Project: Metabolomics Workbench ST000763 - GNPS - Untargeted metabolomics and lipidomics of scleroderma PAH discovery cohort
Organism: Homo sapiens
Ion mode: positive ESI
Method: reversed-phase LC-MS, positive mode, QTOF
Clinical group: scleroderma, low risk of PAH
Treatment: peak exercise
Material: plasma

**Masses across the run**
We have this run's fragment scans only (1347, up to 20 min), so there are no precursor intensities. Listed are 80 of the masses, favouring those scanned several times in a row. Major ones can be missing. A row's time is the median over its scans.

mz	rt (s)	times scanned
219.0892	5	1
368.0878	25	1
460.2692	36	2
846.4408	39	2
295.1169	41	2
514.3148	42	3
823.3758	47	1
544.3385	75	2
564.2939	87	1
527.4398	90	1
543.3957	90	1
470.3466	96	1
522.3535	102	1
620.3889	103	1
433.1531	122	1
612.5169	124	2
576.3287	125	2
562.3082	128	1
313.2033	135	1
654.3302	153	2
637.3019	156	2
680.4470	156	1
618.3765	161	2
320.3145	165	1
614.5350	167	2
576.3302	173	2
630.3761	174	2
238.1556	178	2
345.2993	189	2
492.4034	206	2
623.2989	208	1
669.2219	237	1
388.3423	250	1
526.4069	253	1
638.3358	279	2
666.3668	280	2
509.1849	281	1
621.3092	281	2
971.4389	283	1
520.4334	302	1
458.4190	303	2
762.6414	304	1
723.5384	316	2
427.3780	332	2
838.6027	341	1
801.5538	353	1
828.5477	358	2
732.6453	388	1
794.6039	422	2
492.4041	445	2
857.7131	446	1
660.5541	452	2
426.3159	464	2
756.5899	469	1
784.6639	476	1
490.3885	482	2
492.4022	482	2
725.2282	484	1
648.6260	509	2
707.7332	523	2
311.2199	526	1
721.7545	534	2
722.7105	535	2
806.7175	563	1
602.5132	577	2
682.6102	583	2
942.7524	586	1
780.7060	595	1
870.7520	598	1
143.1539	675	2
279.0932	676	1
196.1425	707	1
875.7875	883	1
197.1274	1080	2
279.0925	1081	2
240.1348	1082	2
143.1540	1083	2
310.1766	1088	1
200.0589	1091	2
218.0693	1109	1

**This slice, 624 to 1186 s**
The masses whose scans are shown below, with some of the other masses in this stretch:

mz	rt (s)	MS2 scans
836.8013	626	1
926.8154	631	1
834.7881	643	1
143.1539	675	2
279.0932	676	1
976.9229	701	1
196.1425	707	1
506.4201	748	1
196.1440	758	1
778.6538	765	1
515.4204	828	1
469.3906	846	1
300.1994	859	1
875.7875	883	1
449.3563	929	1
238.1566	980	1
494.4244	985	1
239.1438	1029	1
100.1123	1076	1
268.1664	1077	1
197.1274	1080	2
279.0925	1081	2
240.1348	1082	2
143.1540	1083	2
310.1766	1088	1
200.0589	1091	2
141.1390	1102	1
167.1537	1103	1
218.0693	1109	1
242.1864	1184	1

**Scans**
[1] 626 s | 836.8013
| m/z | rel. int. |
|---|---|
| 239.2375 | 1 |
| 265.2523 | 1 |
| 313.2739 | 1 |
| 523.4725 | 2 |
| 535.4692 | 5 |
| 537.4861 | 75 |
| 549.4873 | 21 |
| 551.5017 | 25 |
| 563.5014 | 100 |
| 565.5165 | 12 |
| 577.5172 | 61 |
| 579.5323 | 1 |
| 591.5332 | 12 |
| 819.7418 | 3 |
Ion formula probably C53H106NO5+.

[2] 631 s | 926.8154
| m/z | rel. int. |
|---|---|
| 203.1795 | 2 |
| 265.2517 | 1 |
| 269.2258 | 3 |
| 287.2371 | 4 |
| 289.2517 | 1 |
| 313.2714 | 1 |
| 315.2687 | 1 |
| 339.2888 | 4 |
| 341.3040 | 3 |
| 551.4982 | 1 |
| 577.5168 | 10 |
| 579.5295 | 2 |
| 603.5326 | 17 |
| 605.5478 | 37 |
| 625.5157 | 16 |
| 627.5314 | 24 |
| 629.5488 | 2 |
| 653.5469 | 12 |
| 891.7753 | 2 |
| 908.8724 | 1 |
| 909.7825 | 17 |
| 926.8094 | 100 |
Precursor ion composition C59H108NO6+; no structure assigned.
Peak assignments:
203.1795 C15H23+
269.2258 C20H29+
287.2371 C20H31O+
339.2888 C21H39O3+
341.3040 C21H41O3+
629.5488 C41H73O4+
926.8094 C59H108NO6+ (precursor)

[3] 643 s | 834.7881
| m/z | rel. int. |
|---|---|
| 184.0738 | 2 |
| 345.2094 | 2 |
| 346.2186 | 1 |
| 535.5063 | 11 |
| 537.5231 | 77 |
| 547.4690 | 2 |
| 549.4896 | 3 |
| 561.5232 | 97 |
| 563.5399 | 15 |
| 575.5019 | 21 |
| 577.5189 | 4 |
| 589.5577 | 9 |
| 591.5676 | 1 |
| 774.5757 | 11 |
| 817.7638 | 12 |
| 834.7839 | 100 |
Tentative: TG O-50:2 (C53H100O5, [M+NH4]+). Only the total of carbons and double bonds is known. (ether triacylglycerol).
Peak assignments:
537.5231 C35H69O3+
561.5232 C37H69O3+
563.5399 C37H71O3+
834.7839 C53H104NO5+ (precursor)

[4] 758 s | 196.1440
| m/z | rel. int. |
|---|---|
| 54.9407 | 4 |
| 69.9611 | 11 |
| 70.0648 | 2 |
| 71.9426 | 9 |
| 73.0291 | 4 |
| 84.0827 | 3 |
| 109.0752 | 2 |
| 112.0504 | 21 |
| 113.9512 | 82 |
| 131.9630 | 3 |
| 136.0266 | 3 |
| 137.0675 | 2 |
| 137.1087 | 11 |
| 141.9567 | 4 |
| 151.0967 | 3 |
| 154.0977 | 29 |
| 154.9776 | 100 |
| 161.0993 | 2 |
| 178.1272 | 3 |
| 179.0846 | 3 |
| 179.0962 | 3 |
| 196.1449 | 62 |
Ion formula probably C10H18N3O+. Another ion of the same compound would help confirm this. Some main peaks are unassigned, so the spectrum may be mixed.

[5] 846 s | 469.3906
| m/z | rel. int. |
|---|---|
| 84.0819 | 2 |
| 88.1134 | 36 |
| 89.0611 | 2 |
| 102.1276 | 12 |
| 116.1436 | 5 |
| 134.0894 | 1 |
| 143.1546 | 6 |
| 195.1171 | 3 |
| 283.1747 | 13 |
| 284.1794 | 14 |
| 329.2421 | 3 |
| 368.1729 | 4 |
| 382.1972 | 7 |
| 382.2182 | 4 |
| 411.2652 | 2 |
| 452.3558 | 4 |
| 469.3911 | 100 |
Fragments with one fitting formula: 143.1546 C8H19N2+, 116.1436 C7H18N+, 102.1276 C6H16N+. No formula scored well. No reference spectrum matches.

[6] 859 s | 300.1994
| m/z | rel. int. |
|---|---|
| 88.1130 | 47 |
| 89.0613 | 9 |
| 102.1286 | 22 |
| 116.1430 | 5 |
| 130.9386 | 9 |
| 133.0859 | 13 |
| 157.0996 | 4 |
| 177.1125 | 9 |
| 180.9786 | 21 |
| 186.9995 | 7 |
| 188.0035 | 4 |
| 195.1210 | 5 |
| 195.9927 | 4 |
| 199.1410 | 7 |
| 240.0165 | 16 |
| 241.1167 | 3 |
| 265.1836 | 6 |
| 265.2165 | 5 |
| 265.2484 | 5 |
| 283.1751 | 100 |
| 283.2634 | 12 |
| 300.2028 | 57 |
Neutral losses: NH3 to 283.1751. Fragments with one fitting formula: 102.1286 C6H16N+, 88.1130 C5H14N+. Tentative formulas, best first: C16H30NO2S+ 0.10. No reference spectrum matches.

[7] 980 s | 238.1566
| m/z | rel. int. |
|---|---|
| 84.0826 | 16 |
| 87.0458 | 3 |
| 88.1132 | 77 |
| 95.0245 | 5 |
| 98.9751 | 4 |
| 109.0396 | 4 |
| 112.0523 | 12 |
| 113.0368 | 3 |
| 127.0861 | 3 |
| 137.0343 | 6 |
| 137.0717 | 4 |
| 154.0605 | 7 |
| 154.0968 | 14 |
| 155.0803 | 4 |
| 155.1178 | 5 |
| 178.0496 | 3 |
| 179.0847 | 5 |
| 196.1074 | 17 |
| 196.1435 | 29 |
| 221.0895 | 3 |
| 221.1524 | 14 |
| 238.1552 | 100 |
Fragments with one fitting formula: 137.0717 C7H9N2O+, 95.0245 C4H3N2O+, 88.1132 C5H14N+. No formula scored well. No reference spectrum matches.

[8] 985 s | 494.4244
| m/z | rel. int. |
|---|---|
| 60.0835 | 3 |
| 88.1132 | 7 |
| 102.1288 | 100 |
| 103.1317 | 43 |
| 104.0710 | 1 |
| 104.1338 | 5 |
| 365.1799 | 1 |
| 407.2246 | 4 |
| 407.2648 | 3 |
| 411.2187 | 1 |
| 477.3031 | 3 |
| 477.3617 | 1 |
Fragments with one fitting formula: 102.1288 C6H16N+, 88.1132 C5H14N+. No formula scored well. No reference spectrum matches.

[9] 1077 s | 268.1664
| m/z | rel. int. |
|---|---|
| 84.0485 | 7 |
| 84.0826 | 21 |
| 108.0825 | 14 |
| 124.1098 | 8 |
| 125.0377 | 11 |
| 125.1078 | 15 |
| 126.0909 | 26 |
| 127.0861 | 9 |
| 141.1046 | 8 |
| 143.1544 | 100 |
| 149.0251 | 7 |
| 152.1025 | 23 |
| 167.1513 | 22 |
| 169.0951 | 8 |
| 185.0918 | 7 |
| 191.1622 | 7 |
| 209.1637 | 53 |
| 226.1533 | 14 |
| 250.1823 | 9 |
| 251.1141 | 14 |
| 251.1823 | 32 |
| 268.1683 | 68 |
Fragments with one fitting formula: 143.1544 C8H19N2+, 125.1078 C7H13N2+. No formula scored well. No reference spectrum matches.

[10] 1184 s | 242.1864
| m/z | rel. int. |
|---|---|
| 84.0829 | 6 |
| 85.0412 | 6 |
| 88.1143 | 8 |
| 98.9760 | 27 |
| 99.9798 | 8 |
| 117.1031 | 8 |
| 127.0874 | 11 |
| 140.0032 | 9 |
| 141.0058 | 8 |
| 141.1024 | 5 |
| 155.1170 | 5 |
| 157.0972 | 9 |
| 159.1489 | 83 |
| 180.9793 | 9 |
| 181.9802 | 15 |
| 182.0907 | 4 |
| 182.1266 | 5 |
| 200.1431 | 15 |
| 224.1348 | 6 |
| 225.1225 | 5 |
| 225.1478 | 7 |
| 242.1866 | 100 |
Fragments with one fitting formula: 127.0874 C6H11N2O+, 117.1031 C5H13N2O+. No formula scored well. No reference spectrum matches.

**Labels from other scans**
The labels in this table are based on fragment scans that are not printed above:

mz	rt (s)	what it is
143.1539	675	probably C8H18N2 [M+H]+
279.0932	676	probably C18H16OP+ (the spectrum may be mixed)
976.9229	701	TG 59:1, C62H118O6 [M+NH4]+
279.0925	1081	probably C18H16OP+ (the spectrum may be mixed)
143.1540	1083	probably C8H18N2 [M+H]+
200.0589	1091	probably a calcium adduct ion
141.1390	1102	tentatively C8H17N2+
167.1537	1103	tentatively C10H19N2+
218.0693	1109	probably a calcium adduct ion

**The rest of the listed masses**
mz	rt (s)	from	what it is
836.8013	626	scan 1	tentatively C53H106NO5+
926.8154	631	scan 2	C59H108NO6+
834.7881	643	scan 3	tentatively TG O-50:2 or an isomer, C53H100O5 [M+NH4]+
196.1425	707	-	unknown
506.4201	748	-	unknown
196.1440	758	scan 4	tentatively C10H18N3O+ (the spectrum may be mixed)
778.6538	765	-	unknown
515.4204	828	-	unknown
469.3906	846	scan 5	unknown
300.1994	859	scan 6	unknown
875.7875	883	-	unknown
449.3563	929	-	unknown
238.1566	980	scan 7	unknown
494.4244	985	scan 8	unknown
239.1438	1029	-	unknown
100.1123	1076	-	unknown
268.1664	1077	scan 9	unknown
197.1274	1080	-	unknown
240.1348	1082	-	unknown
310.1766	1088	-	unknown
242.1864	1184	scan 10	unknown